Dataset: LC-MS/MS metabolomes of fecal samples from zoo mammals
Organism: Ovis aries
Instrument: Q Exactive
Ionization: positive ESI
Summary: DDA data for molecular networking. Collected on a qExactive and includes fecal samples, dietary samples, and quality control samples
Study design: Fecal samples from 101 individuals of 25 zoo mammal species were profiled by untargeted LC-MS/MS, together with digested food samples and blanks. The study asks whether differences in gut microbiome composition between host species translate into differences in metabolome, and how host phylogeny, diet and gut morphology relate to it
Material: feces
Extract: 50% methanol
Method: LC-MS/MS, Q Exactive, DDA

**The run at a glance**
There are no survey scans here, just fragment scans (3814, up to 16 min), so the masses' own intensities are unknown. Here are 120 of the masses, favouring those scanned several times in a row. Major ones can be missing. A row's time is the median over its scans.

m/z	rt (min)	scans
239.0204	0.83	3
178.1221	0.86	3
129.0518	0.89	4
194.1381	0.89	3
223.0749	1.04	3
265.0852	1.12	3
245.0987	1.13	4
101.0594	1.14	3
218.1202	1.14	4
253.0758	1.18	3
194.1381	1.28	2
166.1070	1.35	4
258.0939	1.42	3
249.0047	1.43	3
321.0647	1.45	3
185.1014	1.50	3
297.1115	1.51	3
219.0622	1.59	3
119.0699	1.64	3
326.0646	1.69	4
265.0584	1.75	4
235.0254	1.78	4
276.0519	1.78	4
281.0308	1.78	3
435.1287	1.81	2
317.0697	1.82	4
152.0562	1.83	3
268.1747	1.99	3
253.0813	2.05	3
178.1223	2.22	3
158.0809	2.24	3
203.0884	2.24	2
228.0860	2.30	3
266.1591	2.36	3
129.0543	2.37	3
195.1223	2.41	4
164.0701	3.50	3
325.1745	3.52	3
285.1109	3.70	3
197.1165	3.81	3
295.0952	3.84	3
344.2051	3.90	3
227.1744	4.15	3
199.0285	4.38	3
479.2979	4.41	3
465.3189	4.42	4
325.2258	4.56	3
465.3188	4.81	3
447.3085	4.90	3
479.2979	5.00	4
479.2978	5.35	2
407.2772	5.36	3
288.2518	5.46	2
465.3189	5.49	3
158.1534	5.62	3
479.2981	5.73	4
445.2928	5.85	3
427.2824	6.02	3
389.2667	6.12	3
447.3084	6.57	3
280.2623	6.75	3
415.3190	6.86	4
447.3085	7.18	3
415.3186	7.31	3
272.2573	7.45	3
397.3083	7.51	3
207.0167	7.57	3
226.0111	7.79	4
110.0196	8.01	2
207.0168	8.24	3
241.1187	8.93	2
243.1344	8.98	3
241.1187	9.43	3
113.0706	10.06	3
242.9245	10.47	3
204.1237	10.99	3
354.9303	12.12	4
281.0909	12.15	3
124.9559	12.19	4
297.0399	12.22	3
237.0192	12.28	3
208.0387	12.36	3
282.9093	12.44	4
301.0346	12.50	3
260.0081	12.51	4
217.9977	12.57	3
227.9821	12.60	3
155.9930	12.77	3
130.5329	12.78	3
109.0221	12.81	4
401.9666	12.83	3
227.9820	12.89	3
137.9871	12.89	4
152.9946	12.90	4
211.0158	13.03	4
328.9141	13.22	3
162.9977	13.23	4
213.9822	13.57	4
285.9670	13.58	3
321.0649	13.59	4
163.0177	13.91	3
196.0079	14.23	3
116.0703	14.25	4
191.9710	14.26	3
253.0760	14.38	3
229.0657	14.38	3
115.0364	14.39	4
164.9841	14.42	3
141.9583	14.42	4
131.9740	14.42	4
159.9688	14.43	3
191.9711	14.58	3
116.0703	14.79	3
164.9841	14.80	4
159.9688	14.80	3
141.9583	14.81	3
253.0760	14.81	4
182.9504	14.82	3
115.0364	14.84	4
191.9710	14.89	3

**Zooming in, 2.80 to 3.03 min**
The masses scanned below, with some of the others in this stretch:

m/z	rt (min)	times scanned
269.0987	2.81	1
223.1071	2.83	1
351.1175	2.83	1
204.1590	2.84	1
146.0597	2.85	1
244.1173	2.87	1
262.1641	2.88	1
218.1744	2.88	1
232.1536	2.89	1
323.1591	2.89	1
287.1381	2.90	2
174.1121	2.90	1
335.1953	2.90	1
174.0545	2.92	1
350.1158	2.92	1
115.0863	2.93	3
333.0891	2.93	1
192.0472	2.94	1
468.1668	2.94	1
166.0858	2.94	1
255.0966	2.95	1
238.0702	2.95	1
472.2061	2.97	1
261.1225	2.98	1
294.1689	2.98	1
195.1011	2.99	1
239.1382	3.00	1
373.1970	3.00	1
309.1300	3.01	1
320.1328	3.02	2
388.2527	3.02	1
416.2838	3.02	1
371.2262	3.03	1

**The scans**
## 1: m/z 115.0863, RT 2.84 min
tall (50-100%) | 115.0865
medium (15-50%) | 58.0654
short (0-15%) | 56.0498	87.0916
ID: Tentatively 1,3-Dimethyl-2-imidazolidinone, CN1CCN(C)C1=O (C5H10N2O, [M+H]+).
Candidates for C5H10N2O [M+H]+, with the chance of each: 1,3-Dimethyl-2-imidazolidinone, CN1CCN(C)C1=O, p=0.68; 1-methylpiperazin-2-one, CN1CCNCC1=O, p=0.07; something else, p=0.25
Peak assignments: m/z 115.0865 C5H11N2O+ (precursor); m/z 87.0916 C4H11N2+ (CO lost); m/z 58.0654 C3H8N+ (C2H3NO lost); m/z 56.0498 C3H6N+ (C2H5NO lost)

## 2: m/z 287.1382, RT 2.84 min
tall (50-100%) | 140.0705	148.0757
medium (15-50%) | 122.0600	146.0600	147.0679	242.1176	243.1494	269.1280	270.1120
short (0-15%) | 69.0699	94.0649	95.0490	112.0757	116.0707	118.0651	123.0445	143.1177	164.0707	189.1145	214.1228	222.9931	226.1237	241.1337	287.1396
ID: Composition C16H19N2O3+; not identified further.
Peak assignments: m/z 287.1396 C16H19N2O3+ (precursor); m/z 270.1120 C16H16NO3+ (NH3 lost); m/z 269.1280 C16H17N2O2+ (H2O lost); m/z 243.1494 C15H19N2O+ (CO2 lost); m/z 242.1176 C15H16NO2+ (CH3NO lost); m/z 241.1337 C15H17N2O+ (CH2O2 lost); m/z 148.0757 C9H10NO+ (C7H9NO2 lost); m/z 147.0679 C9H9NO+•; m/z 146.0600 C9H8NO+ (C7H11NO2 lost); m/z 140.0705 C7H10NO2+ (C9H9NO lost); m/z 122.0600 C7H8NO+ (C9H11NO2 lost); m/z 116.0707 C5H10NO2+ (C11H9NO lost); m/z 112.0757 C6H10NO+ (C10H9NO2 lost); m/z 94.0649 C6H8N+ (C10H11NO3 lost); m/z 69.0699 C5H9+

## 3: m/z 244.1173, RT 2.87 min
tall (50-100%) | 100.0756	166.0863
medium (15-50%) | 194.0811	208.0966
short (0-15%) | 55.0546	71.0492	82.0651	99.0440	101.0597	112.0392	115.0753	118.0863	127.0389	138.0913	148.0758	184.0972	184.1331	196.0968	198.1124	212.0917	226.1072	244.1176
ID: Composition C11H18NO5+; not identified further.
Peak assignments: m/z 244.1176 C11H18NO5+ (precursor); m/z 226.1072 C11H16NO4+ (H2O lost); m/z 212.0917 C10H14NO4+ (CH4O lost); m/z 208.0966 C11H14NO3+ (2 H2O lost); m/z 196.0968 C10H14NO3+ (CH4O2 lost); m/z 194.0811 C10H12NO3+; m/z 166.0863 C9H12NO2+ (C2H6O3 lost); m/z 138.0913 C8H12NO+ (C3H6O4 lost); m/z 127.0389 C6H7O3+ (C5H11NO2 lost); m/z 101.0597 C5H9O2+ (C6H9NO3 lost); m/z 100.0756 C5H10NO+ (C6H8O4 lost); m/z 99.0440 C5H7O2+ (C6H11NO3 lost); m/z 82.0651 C5H8N+ (C6H10O5 lost)

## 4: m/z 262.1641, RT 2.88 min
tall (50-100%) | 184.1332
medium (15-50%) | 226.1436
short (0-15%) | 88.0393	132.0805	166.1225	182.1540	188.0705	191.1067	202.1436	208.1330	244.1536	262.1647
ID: Composition C12H24NO5+; not identified further.
Peak assignments: m/z 262.1647 C12H24NO5+ (precursor); m/z 244.1536 C12H22NO4+ (H2O lost); m/z 226.1436 C12H20NO3+ (2 H2O lost); m/z 208.1330 C12H18NO2+ (3 H2O lost); m/z 202.1436 C10H20NO3+ (C2H4O2 lost); m/z 191.1067 C12H15O2+; m/z 184.1332 C10H18NO2+ (C2H6O3 lost); m/z 182.1540 C11H20NO+ (CH4O4 lost); m/z 166.1225 C10H16NO+; m/z 88.0393 C3H6NO2+ (C9H18O3 lost)

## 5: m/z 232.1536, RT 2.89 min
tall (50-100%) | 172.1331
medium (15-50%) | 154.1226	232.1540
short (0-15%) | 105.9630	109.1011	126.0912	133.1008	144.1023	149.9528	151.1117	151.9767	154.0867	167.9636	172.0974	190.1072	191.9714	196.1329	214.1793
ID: Composition C11H22NO4+; not identified further.
Peak assignments: m/z 232.1540 C11H22NO4+ (precursor); m/z 196.1329 C11H18NO2+ (2 H2O lost); m/z 190.1072 C8H16NO4+ (C3H6 lost); m/z 172.1331 C9H18NO2+ (C2H4O2 lost); m/z 172.0974 C8H14NO3+ (C3H8O lost); m/z 154.1226 C9H16NO+ (C2H6O3 lost); m/z 133.1008 C10H13+; m/z 126.0912 C7H12NO+ (C4H10O3 lost); m/z 109.1011 C8H13+ (C3H9NO4 lost)

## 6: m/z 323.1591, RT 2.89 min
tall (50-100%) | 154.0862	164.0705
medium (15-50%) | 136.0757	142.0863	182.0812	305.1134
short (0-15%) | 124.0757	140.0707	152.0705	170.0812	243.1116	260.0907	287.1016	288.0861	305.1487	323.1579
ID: Composition C16H23N2O5+; not identified further.
Peak assignments: m/z 323.1579 C16H23N2O5+ (precursor); m/z 260.0907 C14H14NO4+; m/z 182.0812 C9H12NO3+ (C7H11NO2 lost); m/z 164.0705 C9H10NO2+ (C7H13NO3 lost); m/z 154.0862 C8H12NO2+ (C8H11NO3 lost); m/z 152.0705 C8H10NO2+ (C8H13NO3 lost); m/z 142.0863 C7H12NO2+ (C9H11NO3 lost); m/z 136.0757 C8H10NO+ (C8H13NO4 lost); m/z 124.0757 C7H10NO+ (C9H13NO4 lost)

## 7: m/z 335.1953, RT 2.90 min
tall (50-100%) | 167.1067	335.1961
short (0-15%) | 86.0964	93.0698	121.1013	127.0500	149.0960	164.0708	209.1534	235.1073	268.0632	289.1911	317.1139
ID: Composition C18H27N2O4+; not identified further.
Peak assignments: m/z 335.1961 C18H27N2O4+ (precursor); m/z 289.1911 C17H25N2O2+ (CH2O2 lost); m/z 235.1073 C12H15N2O3+ (C6H12O lost); m/z 209.1534 C13H21O2+ (C5H6N2O2 lost); m/z 167.1067 C10H15O2+ (C8H12N2O2 lost); m/z 127.0500 C5H7N2O2+; m/z 121.1013 C9H13+

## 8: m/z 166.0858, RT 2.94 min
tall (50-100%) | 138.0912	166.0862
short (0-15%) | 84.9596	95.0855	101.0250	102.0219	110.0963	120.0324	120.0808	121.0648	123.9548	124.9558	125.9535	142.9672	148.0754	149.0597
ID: Composition C9H12NO2+; not identified further.
Peak assignments: m/z 166.0862 C9H12NO2+ (precursor); m/z 138.0912 C8H12NO+ (CO lost); m/z 120.0808 C8H10N+ (CH2O2 lost); m/z 95.0855 C7H11+ (C2HNO2 lost)

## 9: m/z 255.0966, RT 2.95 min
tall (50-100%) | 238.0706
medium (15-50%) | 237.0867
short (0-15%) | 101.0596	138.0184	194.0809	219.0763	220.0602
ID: Composition C11H15N2O5+; not identified further.
Peak assignments: m/z 238.0706 C11H12NO5+ (NH3 lost); m/z 237.0867 C11H13N2O4+ (H2O lost); m/z 220.0602 C11H10NO4+ (H2O + NH3 lost); m/z 219.0763 C11H11N2O3+ (2 H2O lost); m/z 138.0184 C6H4NO3+ (C5H11NO2 lost)

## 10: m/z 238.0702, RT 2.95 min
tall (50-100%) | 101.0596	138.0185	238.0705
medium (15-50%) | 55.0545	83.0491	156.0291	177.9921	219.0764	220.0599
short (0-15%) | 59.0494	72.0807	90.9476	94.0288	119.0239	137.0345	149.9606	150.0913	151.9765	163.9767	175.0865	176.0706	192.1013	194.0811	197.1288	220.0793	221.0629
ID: Best ion formula, uncertain: C11H12NO5+.
Peak assignments: m/z 238.0705 C11H12NO5+ (precursor); m/z 220.0599 C11H10NO4+ (H2O lost); m/z 194.0811 C10H12NO3+ (CO2 lost); m/z 176.0706 C10H10NO2+ (CH2O3 lost); m/z 156.0291 C6H6NO4+ (C5H6O lost); m/z 138.0185 C6H4NO3+ (C5H8O2 lost); m/z 101.0596 C5H9O2+ (C6H3NO3 lost); m/z 83.0491 C5H7O+ (C6H5NO4 lost); m/z 59.0494 C3H7O+ (C8H5NO4 lost); m/z 55.0545 C4H7+ (C7H5NO5 lost)

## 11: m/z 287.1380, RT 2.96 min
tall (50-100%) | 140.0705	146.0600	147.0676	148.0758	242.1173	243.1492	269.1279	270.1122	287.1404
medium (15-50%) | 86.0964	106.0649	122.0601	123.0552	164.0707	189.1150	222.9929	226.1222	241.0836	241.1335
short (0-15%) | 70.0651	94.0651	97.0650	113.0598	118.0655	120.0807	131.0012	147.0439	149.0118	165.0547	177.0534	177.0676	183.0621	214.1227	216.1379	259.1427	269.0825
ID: Composition C16H19N2O3+; not identified further.
Peak assignments: m/z 287.1404 C16H19N2O3+ (precursor); m/z 270.1122 C16H16NO3+ (NH3 lost); m/z 269.1279 C16H17N2O2+ (H2O lost); m/z 243.1492 C15H19N2O+ (CO2 lost); m/z 242.1173 C15H16NO2+ (CH3NO lost); m/z 241.1335 C15H17N2O+ (CH2O2 lost); m/z 226.1222 C15H16NO+ (CH3NO2 lost); m/z 216.1379 C14H18NO+ (C2HNO2 lost); m/z 214.1227 C14H16NO+ (C2H3NO2 lost); m/z 189.1150 C12H15NO+•; m/z 165.0547 C9H9O3+ (C7H10N2 lost); m/z 164.0707 C9H10NO2+ (C7H9NO lost); m/z 148.0758 C9H10NO+ (C7H9NO2 lost); m/z 147.0676 C9H9NO+•; m/z 147.0439 C9H7O2+ (C7H12N2O lost); m/z 146.0600 C9H8NO+ (C7H11NO2 lost); m/z 140.0705 C7H10NO2+ (C9H9NO lost); m/z 123.0552 C6H7N2O+ (C10H12O2 lost); m/z 122.0601 C7H8NO+ (C9H11NO2 lost); m/z 120.0807 C8H10N+ (C8H9NO3 lost); m/z 118.0655 C8H8N+ (C8H11NO3 lost); m/z 113.0598 C6H9O2+ (C10H10N2O lost); m/z 106.0649 C7H8N+ (C9H11NO3 lost); m/z 97.0650 C6H9O+ (C10H10N2O2 lost); m/z 94.0651 C6H8N+ (C10H11NO3 lost); m/z 86.0964 C5H12N+; m/z 70.0651 C4H8N+

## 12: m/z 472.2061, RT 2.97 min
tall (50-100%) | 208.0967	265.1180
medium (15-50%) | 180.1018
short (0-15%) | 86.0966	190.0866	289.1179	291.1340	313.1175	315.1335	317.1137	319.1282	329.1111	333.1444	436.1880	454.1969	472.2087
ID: Composition C24H30N3O7+; not identified further.
Peak assignments: m/z 472.2087 C24H30N3O7+ (precursor); m/z 454.1969 C24H28N3O6+ (H2O lost); m/z 317.1137 C16H17N2O5+ (C8H13NO2 lost); m/z 289.1179 C15H17N2O4+ (C9H13NO3 lost); m/z 265.1180 C13H17N2O4+; m/z 208.0967 C11H14NO3+; m/z 180.1018 C10H14NO2+

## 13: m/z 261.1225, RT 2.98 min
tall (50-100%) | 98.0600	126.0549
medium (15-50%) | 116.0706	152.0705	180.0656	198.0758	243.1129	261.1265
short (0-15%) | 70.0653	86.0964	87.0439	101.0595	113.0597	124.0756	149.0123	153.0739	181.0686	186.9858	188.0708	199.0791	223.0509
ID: Composition C14H17N2O3+; not identified further.
Peak assignments: m/z 243.1129 C14H15N2O2+ (H2O lost); m/z 188.0708 C11H10NO2+ (C3H7NO lost); m/z 180.0656 C9H10NO3+ (C5H7N lost); m/z 152.0705 C8H10NO2+ (C6H7NO lost); m/z 126.0549 C6H8NO2+ (C8H9NO lost); m/z 116.0706 C5H10NO2+ (C9H7NO lost); m/z 113.0597 C6H9O2+ (C8H8N2O lost); m/z 98.0600 C5H8NO+ (C9H9NO2 lost)

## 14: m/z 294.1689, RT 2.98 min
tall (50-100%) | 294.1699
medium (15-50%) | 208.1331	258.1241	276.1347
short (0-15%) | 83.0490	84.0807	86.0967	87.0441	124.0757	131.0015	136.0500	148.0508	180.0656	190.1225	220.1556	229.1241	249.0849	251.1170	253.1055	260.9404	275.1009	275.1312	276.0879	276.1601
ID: Best ion formula, uncertain: C16H24NO4+. The call may need more than this one scan.
Peak assignments: m/z 294.1699 C16H24NO4+ (precursor); m/z 276.1601 C16H22NO3+ (H2O lost); m/z 276.1347 C16H20O4+•; m/z 258.1241 C16H18O3+•; m/z 208.1331 C12H18NO2+ (C4H6O2 lost); m/z 190.1225 C12H16NO+ (C4H8O3 lost); m/z 180.0656 C9H10NO3+ (C7H14O lost); m/z 87.0441 C4H7O2+; m/z 84.0807 C5H10N+

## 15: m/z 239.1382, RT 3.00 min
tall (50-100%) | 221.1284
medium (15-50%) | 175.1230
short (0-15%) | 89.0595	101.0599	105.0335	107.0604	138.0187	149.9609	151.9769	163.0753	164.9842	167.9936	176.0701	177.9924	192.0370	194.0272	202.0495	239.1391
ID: Composition C12H19N2O3+; not identified further.
Peak assignments: m/z 239.1391 C12H19N2O3+ (precursor); m/z 221.1284 C12H17N2O2+ (H2O lost); m/z 175.1230 C11H15N2+ (CH2O2 + H2O lost); m/z 101.0599 C5H9O2+ (C7H10N2O lost)

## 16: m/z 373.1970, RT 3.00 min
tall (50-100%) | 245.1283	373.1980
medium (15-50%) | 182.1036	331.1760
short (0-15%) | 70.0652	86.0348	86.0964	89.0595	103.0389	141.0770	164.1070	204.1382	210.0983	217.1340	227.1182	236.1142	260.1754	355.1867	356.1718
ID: Level 4: C18H24N6O3 | [M+H]+.
Peak assignments: m/z 373.1980 C18H25N6O3+ (precursor); m/z 355.1867 C18H23N6O2+ (H2O lost); m/z 331.1760 C17H23N4O3+ (CH2N2 lost); m/z 260.1754 C15H22N3O+ (C3H3N3O2 lost); m/z 245.1283 C14H17N2O2+ (C4H8N4O lost); m/z 217.1340 C13H17N2O+ (C5H8N4O2 lost); m/z 210.0983 C8H12N5O2+ (C10H13NO lost); m/z 182.1036 C7H12N5O+ (C11H13NO2 lost); m/z 164.1070 C10H14NO+; m/z 141.0770 C5H9N4O+

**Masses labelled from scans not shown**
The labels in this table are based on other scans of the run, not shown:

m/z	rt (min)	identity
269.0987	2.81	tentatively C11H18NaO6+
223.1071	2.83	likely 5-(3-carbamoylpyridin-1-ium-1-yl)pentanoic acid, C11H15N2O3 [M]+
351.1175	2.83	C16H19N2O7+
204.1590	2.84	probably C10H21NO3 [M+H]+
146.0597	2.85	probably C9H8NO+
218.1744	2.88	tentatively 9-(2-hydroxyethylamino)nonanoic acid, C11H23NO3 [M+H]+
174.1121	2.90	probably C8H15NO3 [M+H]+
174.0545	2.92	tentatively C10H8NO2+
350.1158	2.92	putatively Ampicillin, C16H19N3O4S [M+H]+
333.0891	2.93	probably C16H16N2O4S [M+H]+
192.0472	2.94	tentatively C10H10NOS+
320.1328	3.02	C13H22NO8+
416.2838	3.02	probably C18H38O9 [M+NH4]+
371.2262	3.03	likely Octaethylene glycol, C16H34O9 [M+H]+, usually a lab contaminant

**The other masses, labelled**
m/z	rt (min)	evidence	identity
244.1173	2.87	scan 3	C11H18NO5+
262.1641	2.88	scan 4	C12H24NO5+
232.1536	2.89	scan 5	C11H22NO4+
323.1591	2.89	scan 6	C16H23N2O5+
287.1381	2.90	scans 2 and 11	C16H19N2O3+
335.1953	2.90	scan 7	C18H27N2O4+
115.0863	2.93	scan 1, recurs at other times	tentatively 1,3-Dimethyl-2-imidazolidinone, C5H10N2O [M+H]+ (perhaps background, or a peak's tail)
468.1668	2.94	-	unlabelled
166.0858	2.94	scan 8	C9H12NO2+
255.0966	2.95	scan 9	C11H15N2O5+
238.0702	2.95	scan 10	tentatively C11H12NO5+
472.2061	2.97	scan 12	C24H30N3O7+
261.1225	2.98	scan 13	C14H17N2O3+
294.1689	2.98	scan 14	tentatively C16H24NO4+
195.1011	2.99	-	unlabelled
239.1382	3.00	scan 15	C12H19N2O3+
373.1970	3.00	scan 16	probably C18H24N6O3 [M+H]+
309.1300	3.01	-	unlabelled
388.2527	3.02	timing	probably [M+NH4]+ of the molecule that gives 371.2262 (likely Octaethylene glycol), usually a lab contaminant

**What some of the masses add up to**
- At 3.03 min, 2 masses probably come from one molecule, likely Octaethylene glycol (C16H34O9), usually a lab contaminant: 371.2262 [M+H]+ and 388.2527 [M+NH4]+.